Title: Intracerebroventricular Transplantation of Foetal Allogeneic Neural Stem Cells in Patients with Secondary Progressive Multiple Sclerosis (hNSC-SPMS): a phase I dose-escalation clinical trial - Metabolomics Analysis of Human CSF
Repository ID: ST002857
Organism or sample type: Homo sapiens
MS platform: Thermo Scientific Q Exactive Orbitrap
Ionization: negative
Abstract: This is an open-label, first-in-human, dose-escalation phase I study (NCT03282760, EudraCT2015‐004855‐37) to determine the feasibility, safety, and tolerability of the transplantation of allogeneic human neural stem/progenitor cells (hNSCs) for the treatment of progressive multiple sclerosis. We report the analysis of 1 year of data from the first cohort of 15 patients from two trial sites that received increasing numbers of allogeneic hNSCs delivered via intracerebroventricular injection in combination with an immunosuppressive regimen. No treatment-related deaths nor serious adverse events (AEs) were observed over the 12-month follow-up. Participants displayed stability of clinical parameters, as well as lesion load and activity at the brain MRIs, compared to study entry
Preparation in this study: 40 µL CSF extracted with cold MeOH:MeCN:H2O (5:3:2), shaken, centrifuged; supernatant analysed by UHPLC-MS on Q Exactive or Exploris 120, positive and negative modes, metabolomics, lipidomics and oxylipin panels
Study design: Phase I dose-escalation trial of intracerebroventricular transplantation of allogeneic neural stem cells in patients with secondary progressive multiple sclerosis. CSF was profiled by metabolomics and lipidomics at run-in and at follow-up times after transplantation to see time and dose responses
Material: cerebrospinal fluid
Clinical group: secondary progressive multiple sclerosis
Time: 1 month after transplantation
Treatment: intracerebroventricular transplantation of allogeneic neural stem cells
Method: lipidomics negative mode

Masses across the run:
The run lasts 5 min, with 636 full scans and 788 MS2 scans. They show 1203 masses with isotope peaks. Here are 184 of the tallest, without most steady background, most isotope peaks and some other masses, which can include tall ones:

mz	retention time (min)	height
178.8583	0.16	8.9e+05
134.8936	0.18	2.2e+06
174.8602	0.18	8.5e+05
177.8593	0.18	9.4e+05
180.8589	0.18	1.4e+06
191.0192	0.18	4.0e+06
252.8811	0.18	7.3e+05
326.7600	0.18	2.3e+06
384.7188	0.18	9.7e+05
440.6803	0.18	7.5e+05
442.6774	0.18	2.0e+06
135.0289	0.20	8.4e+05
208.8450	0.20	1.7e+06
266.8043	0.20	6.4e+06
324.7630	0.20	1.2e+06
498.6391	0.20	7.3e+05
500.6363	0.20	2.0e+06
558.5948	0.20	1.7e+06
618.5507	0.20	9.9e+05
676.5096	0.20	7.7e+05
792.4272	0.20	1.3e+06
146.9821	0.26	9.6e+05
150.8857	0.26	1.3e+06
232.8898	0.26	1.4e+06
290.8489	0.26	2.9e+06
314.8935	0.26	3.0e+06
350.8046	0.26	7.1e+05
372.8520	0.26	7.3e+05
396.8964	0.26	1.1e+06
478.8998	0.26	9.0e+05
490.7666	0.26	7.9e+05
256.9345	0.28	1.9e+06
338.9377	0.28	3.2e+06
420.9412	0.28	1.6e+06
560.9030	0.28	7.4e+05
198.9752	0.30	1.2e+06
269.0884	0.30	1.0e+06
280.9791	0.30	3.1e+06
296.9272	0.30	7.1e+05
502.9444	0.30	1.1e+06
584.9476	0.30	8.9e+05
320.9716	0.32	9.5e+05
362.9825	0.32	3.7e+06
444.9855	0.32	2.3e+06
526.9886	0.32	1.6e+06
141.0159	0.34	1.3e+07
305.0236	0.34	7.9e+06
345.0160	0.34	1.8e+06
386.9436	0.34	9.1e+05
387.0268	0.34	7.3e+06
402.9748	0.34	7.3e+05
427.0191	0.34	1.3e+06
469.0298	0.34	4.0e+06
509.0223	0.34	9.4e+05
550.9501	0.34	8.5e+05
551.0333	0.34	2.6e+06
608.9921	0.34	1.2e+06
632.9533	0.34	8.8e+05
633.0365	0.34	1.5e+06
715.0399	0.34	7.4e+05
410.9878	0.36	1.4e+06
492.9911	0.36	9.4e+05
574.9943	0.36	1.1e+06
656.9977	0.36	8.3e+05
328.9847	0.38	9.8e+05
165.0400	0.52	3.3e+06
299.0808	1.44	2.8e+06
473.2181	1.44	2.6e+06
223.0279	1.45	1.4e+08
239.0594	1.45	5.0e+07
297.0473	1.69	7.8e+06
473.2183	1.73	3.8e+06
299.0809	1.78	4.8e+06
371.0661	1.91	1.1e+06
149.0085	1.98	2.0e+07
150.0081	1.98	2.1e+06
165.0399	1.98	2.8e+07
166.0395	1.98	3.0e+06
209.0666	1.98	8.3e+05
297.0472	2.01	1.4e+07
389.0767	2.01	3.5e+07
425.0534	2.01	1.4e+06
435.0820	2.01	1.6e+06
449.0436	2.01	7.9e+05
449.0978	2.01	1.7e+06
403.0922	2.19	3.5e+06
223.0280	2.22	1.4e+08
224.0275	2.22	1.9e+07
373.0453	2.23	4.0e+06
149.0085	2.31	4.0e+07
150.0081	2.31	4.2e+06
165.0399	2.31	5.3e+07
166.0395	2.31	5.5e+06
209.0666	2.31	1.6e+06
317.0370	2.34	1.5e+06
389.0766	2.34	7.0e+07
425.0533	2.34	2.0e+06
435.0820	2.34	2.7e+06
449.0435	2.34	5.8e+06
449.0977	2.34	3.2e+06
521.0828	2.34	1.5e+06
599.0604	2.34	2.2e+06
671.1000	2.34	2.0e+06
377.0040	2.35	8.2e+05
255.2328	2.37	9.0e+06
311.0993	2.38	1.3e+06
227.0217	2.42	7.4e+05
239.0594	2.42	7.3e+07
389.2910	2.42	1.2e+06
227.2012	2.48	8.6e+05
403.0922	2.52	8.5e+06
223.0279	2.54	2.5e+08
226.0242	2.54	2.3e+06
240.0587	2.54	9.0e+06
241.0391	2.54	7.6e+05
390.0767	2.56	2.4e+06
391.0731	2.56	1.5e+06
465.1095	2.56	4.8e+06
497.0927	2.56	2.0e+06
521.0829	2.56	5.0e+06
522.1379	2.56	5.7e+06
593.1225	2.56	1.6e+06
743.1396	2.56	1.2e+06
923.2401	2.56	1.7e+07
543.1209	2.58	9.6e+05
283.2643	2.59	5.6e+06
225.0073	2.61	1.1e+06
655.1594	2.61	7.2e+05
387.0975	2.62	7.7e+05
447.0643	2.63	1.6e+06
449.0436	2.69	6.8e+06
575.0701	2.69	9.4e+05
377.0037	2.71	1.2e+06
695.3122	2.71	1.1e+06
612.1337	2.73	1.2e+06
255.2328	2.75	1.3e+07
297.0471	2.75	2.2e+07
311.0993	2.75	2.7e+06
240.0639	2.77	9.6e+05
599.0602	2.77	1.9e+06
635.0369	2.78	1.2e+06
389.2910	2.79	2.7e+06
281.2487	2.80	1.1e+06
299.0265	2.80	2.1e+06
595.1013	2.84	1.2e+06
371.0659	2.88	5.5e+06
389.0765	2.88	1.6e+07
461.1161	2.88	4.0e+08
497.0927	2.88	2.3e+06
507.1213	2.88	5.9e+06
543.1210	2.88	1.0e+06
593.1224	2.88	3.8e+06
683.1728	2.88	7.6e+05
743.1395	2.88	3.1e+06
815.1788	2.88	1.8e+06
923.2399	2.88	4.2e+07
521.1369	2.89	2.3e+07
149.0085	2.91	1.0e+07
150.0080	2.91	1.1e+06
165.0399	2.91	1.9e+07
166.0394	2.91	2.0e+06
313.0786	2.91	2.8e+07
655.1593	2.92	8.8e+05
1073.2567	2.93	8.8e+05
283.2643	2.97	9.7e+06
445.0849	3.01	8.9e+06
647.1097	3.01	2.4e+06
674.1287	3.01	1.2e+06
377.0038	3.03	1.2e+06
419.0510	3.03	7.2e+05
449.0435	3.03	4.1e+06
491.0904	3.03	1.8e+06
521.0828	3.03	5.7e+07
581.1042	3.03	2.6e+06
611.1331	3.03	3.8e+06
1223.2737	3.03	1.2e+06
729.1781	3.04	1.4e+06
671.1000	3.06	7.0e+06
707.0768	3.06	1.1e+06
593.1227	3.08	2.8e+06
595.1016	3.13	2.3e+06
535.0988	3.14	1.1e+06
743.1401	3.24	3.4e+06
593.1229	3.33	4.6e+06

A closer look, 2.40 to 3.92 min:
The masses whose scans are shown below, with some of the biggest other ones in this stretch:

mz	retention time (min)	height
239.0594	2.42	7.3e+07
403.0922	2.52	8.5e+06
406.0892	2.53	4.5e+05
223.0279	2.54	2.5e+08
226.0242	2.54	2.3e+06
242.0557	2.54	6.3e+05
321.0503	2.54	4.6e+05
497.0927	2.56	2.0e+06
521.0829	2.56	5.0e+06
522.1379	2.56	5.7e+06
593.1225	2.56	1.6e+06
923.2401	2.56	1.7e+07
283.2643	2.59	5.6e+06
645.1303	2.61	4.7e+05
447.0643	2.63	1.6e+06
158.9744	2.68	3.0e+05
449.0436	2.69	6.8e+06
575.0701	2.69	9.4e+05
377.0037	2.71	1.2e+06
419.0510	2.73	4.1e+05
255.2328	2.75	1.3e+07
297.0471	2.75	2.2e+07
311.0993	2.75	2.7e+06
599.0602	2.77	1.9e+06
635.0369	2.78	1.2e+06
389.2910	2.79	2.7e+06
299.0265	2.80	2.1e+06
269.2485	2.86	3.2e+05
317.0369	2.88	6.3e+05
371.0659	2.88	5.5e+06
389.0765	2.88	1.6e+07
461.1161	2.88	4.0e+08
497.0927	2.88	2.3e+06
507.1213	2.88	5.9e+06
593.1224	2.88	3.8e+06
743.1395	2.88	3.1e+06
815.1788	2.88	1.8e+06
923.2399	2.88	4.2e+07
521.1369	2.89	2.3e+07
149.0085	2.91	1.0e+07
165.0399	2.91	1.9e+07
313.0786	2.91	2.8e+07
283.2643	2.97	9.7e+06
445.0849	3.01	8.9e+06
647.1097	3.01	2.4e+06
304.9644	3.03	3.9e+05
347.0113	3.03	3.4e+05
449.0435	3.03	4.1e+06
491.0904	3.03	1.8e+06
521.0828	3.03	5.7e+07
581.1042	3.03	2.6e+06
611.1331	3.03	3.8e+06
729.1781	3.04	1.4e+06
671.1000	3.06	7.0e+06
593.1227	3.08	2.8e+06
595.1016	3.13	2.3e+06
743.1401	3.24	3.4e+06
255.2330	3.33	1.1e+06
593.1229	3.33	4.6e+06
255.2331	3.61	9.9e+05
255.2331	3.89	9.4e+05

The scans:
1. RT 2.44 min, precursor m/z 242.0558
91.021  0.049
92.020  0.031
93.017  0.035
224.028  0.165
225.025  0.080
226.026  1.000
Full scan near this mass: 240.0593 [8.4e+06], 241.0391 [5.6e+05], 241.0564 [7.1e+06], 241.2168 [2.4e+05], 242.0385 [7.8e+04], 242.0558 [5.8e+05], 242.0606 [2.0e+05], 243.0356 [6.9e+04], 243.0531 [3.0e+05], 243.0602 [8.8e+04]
Ranked ion formulas (unconfirmed): C12H8N3O3- 0.12. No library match.

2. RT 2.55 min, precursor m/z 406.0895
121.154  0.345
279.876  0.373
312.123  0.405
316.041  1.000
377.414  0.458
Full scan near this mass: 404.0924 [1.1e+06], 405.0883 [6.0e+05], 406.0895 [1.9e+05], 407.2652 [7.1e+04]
[M-H]- of C18H21N3O4S2; best candidate, uncertain: Razupenem, CC1C=C(c2csc(SC3=C(C(=O)O)N4C(=O)C(C(C)O)C4C3C)n2)CN1. Estimated probability 0.51.
Assigned peaks: 316.041: C14H10N3O4S- (loss of C4H10S); 312.123: C18H18NO4- (loss of H2N2S2)

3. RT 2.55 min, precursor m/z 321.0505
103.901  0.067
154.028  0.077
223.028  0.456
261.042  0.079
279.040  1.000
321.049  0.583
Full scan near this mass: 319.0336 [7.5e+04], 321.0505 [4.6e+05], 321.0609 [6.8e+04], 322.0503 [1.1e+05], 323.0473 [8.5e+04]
Neutral losses: C2H2O to 279.040. Ranked ion formulas (unconfirmed): C10H14N2O8P- 0.21. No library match.

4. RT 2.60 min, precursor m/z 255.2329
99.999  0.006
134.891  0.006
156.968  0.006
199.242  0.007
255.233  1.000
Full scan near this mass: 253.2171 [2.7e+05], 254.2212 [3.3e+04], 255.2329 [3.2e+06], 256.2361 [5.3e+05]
Ion formula probably C16H31O2-.

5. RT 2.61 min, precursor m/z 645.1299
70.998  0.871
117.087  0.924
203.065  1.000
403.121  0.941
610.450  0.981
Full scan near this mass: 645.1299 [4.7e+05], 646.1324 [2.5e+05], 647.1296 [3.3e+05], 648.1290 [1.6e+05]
Ion formula probably C26H29O19-. This scan alone may not settle the call. Much of the strong signal is not assigned to this ion.

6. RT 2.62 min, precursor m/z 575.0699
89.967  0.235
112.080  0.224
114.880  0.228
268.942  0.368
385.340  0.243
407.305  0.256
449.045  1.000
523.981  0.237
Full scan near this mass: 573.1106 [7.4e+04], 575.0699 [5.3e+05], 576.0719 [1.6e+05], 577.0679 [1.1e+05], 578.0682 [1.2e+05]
Ranked ion formulas (unconfirmed): C17H25N2O16P2- 0.16. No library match.

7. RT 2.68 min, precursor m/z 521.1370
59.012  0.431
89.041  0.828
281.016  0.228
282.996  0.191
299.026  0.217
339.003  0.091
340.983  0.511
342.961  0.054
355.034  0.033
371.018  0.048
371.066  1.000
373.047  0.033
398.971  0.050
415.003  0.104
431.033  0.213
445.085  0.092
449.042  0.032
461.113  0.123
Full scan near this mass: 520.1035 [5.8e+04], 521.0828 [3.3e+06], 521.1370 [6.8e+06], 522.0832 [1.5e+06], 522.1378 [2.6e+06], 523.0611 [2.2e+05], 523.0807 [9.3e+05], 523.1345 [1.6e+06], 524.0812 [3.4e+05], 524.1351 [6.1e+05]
Ranked ion formulas (unconfirmed): C28H21ClF3N4O- 0.19. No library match.

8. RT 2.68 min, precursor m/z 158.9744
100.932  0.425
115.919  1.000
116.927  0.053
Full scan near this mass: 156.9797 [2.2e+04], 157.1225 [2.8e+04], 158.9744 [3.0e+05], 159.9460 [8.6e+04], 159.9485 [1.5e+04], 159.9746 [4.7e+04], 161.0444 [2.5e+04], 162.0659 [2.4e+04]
Likely inorganic or metal-containing ion. Estimated probability 0.80.

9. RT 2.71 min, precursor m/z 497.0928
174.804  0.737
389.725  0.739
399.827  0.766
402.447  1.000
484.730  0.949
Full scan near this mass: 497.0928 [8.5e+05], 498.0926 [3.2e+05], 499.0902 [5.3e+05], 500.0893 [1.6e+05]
Likely inorganic or metal-containing ion. Estimated probability 0.65.

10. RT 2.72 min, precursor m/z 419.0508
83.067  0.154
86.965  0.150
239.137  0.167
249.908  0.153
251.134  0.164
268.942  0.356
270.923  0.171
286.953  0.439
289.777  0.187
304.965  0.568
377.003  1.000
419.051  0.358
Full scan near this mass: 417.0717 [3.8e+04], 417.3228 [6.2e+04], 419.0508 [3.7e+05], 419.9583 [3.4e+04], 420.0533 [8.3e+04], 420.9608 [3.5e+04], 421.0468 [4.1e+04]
Likely inorganic or metal-containing ion. Estimated probability 0.80.

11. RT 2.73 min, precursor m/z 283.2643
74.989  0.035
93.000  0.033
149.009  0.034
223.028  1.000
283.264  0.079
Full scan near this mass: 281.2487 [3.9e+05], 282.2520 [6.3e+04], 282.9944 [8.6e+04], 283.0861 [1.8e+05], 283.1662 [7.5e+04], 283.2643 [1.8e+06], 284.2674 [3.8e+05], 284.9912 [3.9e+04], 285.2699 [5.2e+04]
Ion formula probably C18H35O2-. Much of the strong signal is not assigned to this ion.

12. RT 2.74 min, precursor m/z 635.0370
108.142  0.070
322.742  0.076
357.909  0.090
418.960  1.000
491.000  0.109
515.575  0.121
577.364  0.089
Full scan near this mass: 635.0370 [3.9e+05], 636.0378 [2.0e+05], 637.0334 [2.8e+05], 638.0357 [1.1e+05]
Likely inorganic or metal-containing ion. Estimated probability 0.65.

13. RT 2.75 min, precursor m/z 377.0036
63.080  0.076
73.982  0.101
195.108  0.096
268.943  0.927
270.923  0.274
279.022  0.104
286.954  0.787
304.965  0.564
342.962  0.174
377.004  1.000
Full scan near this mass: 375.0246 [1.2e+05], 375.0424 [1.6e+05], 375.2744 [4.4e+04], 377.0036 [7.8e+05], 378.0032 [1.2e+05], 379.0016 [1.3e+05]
Likely inorganic or metal-containing ion. Estimated probability 0.80.

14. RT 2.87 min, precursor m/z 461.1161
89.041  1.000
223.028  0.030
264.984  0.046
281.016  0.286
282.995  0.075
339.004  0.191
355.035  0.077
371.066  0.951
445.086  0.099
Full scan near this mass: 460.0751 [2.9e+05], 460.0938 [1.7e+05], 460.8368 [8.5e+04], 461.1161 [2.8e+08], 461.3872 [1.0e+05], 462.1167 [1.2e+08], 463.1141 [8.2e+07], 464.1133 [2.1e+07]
Formula: undetermined. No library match.

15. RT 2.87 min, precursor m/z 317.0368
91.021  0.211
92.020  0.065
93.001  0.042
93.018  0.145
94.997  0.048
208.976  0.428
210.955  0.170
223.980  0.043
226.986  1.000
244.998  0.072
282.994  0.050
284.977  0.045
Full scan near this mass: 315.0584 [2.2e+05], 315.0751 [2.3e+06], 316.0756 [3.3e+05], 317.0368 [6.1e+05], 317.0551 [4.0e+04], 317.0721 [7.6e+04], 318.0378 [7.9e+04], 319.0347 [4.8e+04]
Likely inorganic or metal-containing ion. Estimated probability 0.80.

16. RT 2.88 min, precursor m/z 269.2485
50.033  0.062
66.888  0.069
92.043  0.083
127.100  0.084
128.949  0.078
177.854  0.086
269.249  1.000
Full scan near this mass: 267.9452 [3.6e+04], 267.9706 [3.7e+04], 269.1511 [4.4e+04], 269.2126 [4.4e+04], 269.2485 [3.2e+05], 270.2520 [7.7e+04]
Ion formula probably C17H33O2-.

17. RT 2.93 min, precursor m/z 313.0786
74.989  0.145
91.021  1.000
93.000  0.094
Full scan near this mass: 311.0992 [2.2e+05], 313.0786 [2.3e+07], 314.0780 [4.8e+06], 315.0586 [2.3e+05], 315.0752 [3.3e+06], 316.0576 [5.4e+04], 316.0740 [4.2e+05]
Ranked ion formulas (unconfirmed): C14H18ClN2O2S- 0.13. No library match.

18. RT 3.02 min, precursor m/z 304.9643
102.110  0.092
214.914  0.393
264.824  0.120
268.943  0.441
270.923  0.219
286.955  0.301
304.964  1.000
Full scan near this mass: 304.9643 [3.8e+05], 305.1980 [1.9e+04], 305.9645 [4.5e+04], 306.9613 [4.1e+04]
Likely inorganic or metal-containing ion. Estimated probability 0.80.

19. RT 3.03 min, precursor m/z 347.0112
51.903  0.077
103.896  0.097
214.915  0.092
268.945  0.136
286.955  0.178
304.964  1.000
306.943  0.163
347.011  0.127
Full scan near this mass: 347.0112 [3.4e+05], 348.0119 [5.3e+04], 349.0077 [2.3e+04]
Likely inorganic or metal-containing ion. Estimated probability 0.80.

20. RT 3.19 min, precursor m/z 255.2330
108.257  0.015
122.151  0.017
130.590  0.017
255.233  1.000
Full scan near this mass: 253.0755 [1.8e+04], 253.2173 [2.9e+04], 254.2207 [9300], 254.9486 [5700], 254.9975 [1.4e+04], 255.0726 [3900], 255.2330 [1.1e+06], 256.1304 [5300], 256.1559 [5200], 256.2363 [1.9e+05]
Ion formula probably C16H31O2-. This scan alone may not settle the call.

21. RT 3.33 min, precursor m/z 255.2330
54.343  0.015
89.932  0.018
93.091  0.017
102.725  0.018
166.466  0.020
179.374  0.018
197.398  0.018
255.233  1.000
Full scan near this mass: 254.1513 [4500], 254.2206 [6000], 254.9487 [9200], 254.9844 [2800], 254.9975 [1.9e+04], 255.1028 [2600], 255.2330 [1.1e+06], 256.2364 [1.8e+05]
Ion formula probably C16H31O2-. This scan alone may not settle the call.

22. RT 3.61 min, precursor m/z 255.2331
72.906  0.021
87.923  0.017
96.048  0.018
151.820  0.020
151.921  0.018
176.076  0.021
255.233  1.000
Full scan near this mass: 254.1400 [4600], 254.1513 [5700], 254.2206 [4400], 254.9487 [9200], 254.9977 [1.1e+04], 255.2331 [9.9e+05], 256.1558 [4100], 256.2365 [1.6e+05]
Ion formula probably C16H31O2-.

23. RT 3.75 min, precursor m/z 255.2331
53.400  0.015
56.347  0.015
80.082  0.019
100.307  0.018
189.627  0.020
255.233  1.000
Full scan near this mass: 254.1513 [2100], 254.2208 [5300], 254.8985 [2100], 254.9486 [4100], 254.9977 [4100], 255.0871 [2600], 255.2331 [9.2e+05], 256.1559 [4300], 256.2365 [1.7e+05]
Ion formula probably C16H31O2-. This scan alone may not settle the call.

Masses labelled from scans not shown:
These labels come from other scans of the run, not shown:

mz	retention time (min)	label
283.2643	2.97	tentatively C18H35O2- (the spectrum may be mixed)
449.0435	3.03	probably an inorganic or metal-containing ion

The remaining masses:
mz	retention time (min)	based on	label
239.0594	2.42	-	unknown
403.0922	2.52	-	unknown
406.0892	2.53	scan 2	tentatively Razupenem, C18H21N3O4S2 [M-H]-
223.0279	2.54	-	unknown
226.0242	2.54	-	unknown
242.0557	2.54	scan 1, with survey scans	probably an isotope peak of 240.0587
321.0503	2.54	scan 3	unknown
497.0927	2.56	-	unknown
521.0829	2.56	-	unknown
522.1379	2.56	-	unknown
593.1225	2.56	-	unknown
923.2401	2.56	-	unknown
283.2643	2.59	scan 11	tentatively C18H35O2- (the spectrum may be mixed)
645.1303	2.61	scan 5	tentatively C26H29O19- (the spectrum may be mixed)
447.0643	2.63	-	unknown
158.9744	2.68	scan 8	probably an inorganic or metal-containing ion
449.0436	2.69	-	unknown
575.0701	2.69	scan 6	unknown
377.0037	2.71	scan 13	probably an inorganic or metal-containing ion
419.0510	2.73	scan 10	probably an inorganic or metal-containing ion
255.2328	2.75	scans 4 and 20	tentatively C16H31O2-
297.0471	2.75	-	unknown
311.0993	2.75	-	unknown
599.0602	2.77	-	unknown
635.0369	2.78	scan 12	probably an inorganic or metal-containing ion
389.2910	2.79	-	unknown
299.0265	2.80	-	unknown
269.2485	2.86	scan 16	tentatively C17H33O2-
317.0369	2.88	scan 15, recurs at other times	probably an inorganic or metal-containing ion (perhaps background, or a peak's tail)
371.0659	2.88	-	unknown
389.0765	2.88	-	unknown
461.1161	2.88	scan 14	unknown
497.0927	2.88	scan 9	probably an inorganic or metal-containing ion
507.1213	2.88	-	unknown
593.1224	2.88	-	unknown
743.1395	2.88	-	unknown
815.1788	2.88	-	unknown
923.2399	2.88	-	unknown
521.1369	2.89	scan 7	unknown
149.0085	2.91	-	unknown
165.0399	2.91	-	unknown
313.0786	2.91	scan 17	unknown
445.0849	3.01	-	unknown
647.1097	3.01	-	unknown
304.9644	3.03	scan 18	probably an inorganic or metal-containing ion
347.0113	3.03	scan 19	probably an inorganic or metal-containing ion
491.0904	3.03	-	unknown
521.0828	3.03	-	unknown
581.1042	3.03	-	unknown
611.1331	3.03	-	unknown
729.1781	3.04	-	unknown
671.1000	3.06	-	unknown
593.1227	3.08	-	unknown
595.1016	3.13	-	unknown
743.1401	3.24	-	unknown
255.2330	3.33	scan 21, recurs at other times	tentatively C16H31O2- (perhaps background, or a peak's tail)
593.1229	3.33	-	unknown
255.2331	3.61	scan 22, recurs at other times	tentatively C16H31O2- (perhaps background, or a peak's tail)
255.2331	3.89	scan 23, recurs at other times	tentatively C16H31O2- (perhaps background, or a peak's tail)